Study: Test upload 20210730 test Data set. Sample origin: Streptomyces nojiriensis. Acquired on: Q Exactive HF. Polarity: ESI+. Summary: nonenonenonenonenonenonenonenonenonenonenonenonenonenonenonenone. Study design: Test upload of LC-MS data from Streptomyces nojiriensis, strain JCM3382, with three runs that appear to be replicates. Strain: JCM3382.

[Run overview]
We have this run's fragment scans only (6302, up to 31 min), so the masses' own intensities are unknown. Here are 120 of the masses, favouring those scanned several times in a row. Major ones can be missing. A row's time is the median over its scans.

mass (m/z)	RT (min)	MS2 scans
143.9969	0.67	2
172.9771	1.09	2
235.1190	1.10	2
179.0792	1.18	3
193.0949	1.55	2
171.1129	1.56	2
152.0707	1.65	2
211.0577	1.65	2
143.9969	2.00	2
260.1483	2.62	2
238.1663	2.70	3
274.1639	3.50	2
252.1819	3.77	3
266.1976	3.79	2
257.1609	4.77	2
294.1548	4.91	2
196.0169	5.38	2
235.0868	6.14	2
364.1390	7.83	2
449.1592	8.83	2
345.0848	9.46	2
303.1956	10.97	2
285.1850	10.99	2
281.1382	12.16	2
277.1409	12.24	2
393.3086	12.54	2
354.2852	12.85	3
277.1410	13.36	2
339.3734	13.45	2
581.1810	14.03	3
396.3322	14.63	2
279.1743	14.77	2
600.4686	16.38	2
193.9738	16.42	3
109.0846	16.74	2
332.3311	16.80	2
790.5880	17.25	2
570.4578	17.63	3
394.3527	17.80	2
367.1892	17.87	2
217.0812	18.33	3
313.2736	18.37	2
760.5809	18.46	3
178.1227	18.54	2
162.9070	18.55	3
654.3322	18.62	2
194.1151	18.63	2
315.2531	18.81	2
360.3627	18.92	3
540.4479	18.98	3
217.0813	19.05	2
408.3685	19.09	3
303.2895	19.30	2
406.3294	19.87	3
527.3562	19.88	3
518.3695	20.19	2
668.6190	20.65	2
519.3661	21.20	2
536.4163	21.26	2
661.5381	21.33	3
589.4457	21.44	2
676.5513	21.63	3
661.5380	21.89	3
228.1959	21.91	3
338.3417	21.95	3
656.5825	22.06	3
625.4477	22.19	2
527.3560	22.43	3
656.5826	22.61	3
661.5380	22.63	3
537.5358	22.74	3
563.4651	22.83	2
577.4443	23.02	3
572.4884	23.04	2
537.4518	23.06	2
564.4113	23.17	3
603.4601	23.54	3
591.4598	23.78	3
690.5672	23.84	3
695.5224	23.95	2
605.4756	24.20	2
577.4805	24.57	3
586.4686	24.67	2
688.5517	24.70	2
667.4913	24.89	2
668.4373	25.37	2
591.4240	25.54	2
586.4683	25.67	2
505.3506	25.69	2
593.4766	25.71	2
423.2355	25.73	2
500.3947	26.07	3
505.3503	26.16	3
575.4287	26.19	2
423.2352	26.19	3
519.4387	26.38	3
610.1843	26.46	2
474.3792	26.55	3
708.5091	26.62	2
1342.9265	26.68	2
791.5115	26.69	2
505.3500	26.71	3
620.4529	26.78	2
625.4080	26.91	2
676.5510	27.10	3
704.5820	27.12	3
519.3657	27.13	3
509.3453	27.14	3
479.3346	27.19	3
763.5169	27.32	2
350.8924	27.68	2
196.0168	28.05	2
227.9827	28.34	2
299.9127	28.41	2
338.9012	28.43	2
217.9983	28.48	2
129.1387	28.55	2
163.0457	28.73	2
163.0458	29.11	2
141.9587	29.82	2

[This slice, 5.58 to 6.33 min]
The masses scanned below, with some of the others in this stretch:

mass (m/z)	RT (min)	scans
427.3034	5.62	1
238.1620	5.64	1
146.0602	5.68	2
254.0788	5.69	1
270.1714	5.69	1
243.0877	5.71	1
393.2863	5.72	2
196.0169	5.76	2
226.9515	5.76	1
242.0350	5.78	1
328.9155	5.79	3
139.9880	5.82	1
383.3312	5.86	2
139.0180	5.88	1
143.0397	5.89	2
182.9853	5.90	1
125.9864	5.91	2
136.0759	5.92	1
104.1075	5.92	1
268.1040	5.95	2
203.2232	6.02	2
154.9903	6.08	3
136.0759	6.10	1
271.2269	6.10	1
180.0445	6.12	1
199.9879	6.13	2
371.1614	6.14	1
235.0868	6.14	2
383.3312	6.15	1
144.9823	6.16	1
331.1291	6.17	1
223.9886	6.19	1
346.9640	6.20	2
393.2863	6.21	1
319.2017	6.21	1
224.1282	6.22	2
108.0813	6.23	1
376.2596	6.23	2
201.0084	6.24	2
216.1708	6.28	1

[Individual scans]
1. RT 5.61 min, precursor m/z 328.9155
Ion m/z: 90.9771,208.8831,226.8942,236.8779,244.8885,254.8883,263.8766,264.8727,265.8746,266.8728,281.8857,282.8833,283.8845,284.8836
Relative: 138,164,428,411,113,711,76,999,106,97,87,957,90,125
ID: Reads as inorganic or metal-containing ion.

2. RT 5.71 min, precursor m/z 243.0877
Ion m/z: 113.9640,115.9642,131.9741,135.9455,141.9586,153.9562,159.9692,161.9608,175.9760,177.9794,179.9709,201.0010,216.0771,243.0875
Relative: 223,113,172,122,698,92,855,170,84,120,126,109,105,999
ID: Neutral losses: HCN to 216.0771.

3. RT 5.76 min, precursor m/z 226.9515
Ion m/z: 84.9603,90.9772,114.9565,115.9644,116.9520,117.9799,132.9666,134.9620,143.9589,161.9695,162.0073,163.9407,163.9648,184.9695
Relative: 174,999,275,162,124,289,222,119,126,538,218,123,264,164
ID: Reads as salt cluster ion.

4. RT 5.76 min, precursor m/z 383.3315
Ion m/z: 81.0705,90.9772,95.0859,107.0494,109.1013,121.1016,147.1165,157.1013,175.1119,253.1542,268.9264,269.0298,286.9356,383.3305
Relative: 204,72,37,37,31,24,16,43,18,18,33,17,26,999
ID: The ion is C27H43O+.
Peaks:
- 383.3305 C27H43O+ precursor
- 175.1119 C12H15O+
- 157.1013 C12H13+
- 147.1165 C11H15+
- 121.1016 C9H13+
- 109.1013 C8H13+
- 107.0494 C7H7O+
- 95.0859 C7H11+
- 81.0705 C6H9+
Possible structures (probability):
- alfacalcidol, C=C1C(=CC=C2CCCC3(C)C2CCC3C(C)CCCC(C)C)CC(O)CC1O as [M+H-H2O]+ 0.16
- 7alpha,25-dihydroxycholesterol, CC(CCCC(C)(C)O)C1CCC2C3C(O)C=C4CC(O)CCC4(C)C3CCC12C as [M+H-2H2O]+ 0.07
- CC(C)CCCC(C)C1CCC2C3C(C=O)=C4C=CCCC4(C)C3CCC12C as [M+H]+ 0.06
- something else 0.71

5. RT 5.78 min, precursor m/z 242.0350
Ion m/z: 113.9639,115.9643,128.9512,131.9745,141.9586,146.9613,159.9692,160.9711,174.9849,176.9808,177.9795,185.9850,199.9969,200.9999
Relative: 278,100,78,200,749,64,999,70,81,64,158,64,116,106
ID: Reads as inorganic or metal-containing ion.

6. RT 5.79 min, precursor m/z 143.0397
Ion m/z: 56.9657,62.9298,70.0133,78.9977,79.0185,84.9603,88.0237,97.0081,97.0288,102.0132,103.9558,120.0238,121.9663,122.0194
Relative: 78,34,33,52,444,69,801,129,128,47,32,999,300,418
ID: No confident match or formula.

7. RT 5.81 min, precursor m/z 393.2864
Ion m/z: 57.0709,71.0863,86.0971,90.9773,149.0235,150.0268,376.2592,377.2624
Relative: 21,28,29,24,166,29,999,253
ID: Best ion formula, uncertain: C21H37N4O3+.

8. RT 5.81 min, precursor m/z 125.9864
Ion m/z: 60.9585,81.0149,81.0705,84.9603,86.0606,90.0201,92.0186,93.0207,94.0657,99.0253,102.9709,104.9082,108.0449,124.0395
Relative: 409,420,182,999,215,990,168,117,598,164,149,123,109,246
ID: Unassigned.

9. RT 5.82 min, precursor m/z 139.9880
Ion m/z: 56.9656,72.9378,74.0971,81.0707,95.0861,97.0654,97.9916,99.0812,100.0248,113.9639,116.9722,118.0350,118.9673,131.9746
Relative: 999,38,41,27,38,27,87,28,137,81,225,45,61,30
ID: Reads as inorganic or metal-containing ion.

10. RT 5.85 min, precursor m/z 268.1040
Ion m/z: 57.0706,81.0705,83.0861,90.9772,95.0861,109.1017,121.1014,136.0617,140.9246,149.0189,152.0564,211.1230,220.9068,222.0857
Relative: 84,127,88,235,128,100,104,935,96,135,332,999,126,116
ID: Best ion formula, uncertain: C10H14N5O4+. This spectrum alone may not be enough to confirm it.
Peaks:
- 152.0564 C5H6N5O+
- 136.0617 C5H6N5+
- 95.0861 C7H11+
- 83.0861 C6H11+
- 81.0705 C6H9+
- 57.0706 C4H9+
Possible structures for C10H13N5O4 [M+H]+ (probability):
- Adenosine, Nc1ncnc2c1ncn2C1OC(CO)C(O)C1O 0.49
- something else 0.51

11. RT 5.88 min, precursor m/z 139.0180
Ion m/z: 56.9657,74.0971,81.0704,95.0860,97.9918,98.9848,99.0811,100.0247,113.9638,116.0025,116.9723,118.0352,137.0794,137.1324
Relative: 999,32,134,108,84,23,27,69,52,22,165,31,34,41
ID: No annotation.

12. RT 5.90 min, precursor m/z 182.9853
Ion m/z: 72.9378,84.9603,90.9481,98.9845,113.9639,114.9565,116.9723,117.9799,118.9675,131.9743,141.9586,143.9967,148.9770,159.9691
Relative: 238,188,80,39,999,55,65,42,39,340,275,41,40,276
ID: Reads as inorganic or metal-containing ion.

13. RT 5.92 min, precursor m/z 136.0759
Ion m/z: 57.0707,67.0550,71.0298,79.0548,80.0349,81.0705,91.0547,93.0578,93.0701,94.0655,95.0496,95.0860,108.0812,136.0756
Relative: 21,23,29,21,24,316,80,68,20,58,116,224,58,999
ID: The ion is C8H10NO+.
Peaks:
- 136.0756 C8H10NO+ precursor
- 108.0812 C7H10N+
- 95.0496 C6H7O+
- 94.0655 C6H8N+
- 93.0701 C7H9+
- 93.0578 C6H7N+•
- 91.0547 C7H7+
- 81.0705 C6H9+
- 79.0548 C6H7+
- 67.0550 C5H7+

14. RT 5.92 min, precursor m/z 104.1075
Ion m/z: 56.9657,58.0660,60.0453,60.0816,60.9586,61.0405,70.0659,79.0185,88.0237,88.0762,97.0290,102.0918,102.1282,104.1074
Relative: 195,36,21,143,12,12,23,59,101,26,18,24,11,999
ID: Best ion formula, uncertain: C5H14NO+. This spectrum alone may not be enough to confirm it.

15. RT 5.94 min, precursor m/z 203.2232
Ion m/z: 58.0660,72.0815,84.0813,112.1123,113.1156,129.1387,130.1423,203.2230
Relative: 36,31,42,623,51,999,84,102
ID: C10H27N4+; most likely C10H26N4 as [M+H]+. No structure assigned. Class: Organonitrogen compounds.
Peaks:
- 203.2230 C10H27N4+ precursor
- 129.1387 C7H17N2+
- 84.0813 C5H10N+

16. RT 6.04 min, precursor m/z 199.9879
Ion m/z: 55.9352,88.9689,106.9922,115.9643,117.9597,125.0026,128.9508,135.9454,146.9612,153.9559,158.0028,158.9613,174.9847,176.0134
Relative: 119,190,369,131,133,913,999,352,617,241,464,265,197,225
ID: Reads as iron adduct ion (FeC5H8N2O3+).

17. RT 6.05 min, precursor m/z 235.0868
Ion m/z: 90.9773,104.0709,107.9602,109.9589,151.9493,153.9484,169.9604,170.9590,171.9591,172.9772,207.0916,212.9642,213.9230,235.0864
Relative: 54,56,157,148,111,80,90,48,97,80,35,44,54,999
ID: Neutral losses: CO to 207.0916. Small ions: 104.0709 C4H10NO2+.

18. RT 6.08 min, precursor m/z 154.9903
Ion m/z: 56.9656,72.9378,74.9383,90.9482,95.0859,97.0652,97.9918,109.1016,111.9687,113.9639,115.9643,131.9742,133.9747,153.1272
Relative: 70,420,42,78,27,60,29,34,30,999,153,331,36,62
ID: Reads as inorganic or metal-containing ion.

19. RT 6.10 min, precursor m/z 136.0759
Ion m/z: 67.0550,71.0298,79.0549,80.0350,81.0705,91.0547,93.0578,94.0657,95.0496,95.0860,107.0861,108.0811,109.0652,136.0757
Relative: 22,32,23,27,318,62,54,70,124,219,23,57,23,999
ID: The ion is C8H10NO+.
Peaks:
- 136.0757 C8H10NO+ precursor
- 109.0652 C7H9O+
- 108.0811 C7H10N+
- 95.0496 C6H7O+
- 94.0657 C6H8N+
- 93.0578 C6H7N+•
- 91.0547 C7H7+
- 81.0705 C6H9+
- 79.0549 C6H7+
- 67.0550 C5H7+

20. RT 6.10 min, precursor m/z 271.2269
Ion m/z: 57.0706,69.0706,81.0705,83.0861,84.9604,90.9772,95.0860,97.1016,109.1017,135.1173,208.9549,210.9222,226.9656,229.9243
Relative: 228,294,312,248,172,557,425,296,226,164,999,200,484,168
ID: Small ions: 109.1017 C8H13+, 97.1016 C7H13+, 95.0860 C7H11+, 83.0861 C6H11+, 81.0705 C6H9+.

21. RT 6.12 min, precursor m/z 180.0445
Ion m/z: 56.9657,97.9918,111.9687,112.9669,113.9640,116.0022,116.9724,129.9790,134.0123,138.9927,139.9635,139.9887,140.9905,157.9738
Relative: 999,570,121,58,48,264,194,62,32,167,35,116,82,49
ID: Reads as calcium adduct ion (CaC6H10N3O+).

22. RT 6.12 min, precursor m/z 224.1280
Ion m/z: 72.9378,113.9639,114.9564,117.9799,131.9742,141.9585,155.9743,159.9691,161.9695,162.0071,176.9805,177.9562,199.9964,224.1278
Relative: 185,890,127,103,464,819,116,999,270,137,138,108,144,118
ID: Best ion formula, uncertain: C12H18NO3+. This spectrum alone may not be enough to confirm it. Some main peaks are unassigned, so the spectrum may be mixed.

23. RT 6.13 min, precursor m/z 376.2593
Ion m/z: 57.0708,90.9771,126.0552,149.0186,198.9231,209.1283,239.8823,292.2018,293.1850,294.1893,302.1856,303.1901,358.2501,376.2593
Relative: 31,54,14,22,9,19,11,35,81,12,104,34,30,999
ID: Best ion formula, uncertain: C21H34N3O3+. This spectrum alone may not be enough to confirm it.

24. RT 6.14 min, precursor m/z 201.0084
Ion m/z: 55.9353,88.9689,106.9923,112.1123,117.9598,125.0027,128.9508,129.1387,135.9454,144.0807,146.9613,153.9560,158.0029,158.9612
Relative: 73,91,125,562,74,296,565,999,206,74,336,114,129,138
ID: Reads as iron adduct ion (FeC6H11NO3+).

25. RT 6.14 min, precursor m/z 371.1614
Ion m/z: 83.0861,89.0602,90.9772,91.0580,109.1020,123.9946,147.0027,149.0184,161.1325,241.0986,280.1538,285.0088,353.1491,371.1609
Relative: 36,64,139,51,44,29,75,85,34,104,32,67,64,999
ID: Small ions: 161.1325 C12H17+, 89.0602 C4H9O2+, 83.0861 C6H11+. Often a marker: 89.0602 (polyethylene glycol unit); isomers are possible.

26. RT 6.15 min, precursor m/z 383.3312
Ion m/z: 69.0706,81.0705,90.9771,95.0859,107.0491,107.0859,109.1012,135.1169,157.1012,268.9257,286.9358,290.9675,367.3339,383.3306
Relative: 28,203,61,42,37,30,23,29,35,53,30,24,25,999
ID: The ion is C27H43O+. Class: Steroids and steroid derivatives.
Peaks:
- 383.3306 C27H43O+ precursor
- 157.1012 C12H13+
- 135.1169 C10H15+
- 109.1012 C8H13+
- 107.0859 C8H11+
- 107.0491 C7H7O+
- 95.0859 C7H11+
- 81.0705 C6H9+
- 69.0706 C5H9+
Possible structures (probability):
- cholest-5-ene-3beta,7alpha,26-triol, CC(CO)CCCC(C)C1CCC2C3C(O)C=C4CC(O)CCC4(C)C3CCC12C as [M+H-2H2O]+ 0.10
- 7alpha,25-dihydroxycholesterol, CC(CCCC(C)(C)O)C1CCC2C3C(O)C=C4CC(O)CCC4(C)C3CCC12C as [M+H-2H2O]+ 0.10
- CC(C)CCCC(C)C1CCC2C3C(C=O)=C4C=CCCC4(C)C3CCC12C as [M+H]+ 0.08
- 3,5-cholestadien-7-one, CC(C)CCCC(C)C1CCC2C3C(=O)C=C4C=CCCC4(C)C3CCC12C as [M+H]+ 0.06
- 7-Oxocholesterol, CC(C)CCCC(C)C1CCC2C3C(=O)C=C4CC(O)CCC4(C)C3CCC12C as [M+H-H2O]+ 0.03
- something else 0.63

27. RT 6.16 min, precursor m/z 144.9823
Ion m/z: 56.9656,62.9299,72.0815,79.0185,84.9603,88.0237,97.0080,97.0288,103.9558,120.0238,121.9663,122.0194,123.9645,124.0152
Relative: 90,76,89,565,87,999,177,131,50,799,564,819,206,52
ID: No annotation.

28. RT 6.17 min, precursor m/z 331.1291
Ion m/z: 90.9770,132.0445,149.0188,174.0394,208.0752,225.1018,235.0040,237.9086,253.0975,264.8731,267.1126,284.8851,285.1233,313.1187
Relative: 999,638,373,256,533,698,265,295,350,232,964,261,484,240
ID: Best ion formula, uncertain: C17H19N2O5+.
Peaks:
- 313.1187 C17H17N2O4+
- 285.1233 C16H17N2O3+
- 267.1126 C16H15N2O2+
- 253.0975 C15H13N2O2+
- 225.1018 C14H13N2O+
- 208.0752 C14H10NO+
- 174.0394 C6H8NO5+
- 149.0188 C3H5N2O5+
- 132.0445 C8H6NO+

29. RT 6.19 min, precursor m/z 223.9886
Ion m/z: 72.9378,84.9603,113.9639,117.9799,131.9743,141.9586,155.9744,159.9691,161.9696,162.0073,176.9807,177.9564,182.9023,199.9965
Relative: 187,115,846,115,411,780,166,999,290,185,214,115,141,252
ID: Reads as inorganic or metal-containing ion.

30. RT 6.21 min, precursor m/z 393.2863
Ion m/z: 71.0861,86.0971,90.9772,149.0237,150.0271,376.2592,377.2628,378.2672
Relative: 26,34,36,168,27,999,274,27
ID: Best ion formula, uncertain: C21H37N4O3+.
Peaks:
- 376.2592 C21H34N3O3+
- 149.0237 C8H5O3+
Possible structures for C21H33N3O3 [M+NH4]+ (probability):
- CC(C)(C)C(=O)Nc1cc(NC(=O)C(C)(C)C)cc(NC(=O)C(C)(C)C)c1 0.25
- something else 0.75

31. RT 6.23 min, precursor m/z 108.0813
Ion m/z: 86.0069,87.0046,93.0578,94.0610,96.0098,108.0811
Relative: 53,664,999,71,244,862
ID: Tentatively N-Methylaniline, CNc1ccccc1 (C7H9N, [M+H]+). Class: Organonitrogen compounds.
Peaks:
- 108.0811 C7H10N+ precursor
- 93.0578 C6H7N+•
Possible structures for C7H9N [M+H]+ (probability):
- N-Methylaniline, CNc1ccccc1 0.58
- something else 0.42

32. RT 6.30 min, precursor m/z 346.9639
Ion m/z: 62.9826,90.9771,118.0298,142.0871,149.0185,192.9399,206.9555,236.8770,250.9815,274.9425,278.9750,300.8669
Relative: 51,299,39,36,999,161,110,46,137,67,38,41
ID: Reads as inorganic or metal-containing ion.

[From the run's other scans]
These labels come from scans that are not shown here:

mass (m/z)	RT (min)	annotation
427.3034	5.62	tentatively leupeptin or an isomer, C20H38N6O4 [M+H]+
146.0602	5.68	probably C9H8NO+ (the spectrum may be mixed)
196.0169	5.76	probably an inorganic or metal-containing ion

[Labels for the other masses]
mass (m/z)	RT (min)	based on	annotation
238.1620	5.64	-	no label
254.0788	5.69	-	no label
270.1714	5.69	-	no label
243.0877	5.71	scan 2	no label
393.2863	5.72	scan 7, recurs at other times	tentatively C21H37N4O3+ (perhaps background, or a peak's tail)
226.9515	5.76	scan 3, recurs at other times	probably a salt cluster ion (perhaps background, or a peak's tail)
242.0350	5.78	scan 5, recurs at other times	probably an inorganic or metal-containing ion (perhaps background, or a peak's tail)
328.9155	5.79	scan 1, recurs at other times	probably an inorganic or metal-containing ion (perhaps background, or a peak's tail)
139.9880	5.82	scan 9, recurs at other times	probably an inorganic or metal-containing ion (perhaps background, or a peak's tail)
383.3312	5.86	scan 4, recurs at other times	C27H43O+ (perhaps background, or a peak's tail)
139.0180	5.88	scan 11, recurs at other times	no label (perhaps background, or a peak's tail)
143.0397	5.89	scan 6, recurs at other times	no label (perhaps background, or a peak's tail)
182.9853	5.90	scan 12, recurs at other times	probably an inorganic or metal-containing ion (perhaps background, or a peak's tail)
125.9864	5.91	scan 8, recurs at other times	no label (perhaps background, or a peak's tail)
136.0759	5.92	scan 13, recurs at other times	C8H10NO+ (perhaps background, or a peak's tail)
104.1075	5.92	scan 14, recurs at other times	tentatively C5H14NO+ (perhaps background, or a peak's tail)
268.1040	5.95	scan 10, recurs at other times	tentatively C10H14N5O4+ (perhaps background, or a peak's tail)
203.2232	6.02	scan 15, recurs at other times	probably C10H26N4 [M+H]+ (perhaps background, or a peak's tail)
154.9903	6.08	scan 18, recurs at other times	probably an inorganic or metal-containing ion (perhaps background, or a peak's tail)
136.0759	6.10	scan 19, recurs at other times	C8H10NO+ (perhaps background, or a peak's tail)
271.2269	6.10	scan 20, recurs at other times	no label (perhaps background, or a peak's tail)
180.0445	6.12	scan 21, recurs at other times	probably a calcium adduct ion (perhaps background, or a peak's tail)
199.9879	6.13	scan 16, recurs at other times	probably an iron adduct ion (perhaps background, or a peak's tail)
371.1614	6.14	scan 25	no label
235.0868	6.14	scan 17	no label
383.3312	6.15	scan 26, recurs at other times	C27H43O+ (perhaps background, or a peak's tail)
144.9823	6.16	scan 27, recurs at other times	no label (perhaps background, or a peak's tail)
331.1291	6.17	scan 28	tentatively C17H19N2O5+
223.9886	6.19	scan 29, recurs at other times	probably an inorganic or metal-containing ion (perhaps background, or a peak's tail)
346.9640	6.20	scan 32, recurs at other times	probably an inorganic or metal-containing ion (perhaps background, or a peak's tail)
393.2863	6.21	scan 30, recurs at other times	tentatively C21H37N4O3+ (perhaps background, or a peak's tail)
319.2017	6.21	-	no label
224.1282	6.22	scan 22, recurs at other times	tentatively C12H18NO3+ (the spectrum may be mixed) (perhaps background, or a peak's tail)
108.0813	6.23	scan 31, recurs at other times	tentatively N-Methylaniline, C7H9N [M+H]+ (perhaps background, or a peak's tail)
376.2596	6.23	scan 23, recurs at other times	tentatively C21H34N3O3+ (perhaps background, or a peak's tail)
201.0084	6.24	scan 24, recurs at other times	probably an iron adduct ion (perhaps background, or a peak's tail)
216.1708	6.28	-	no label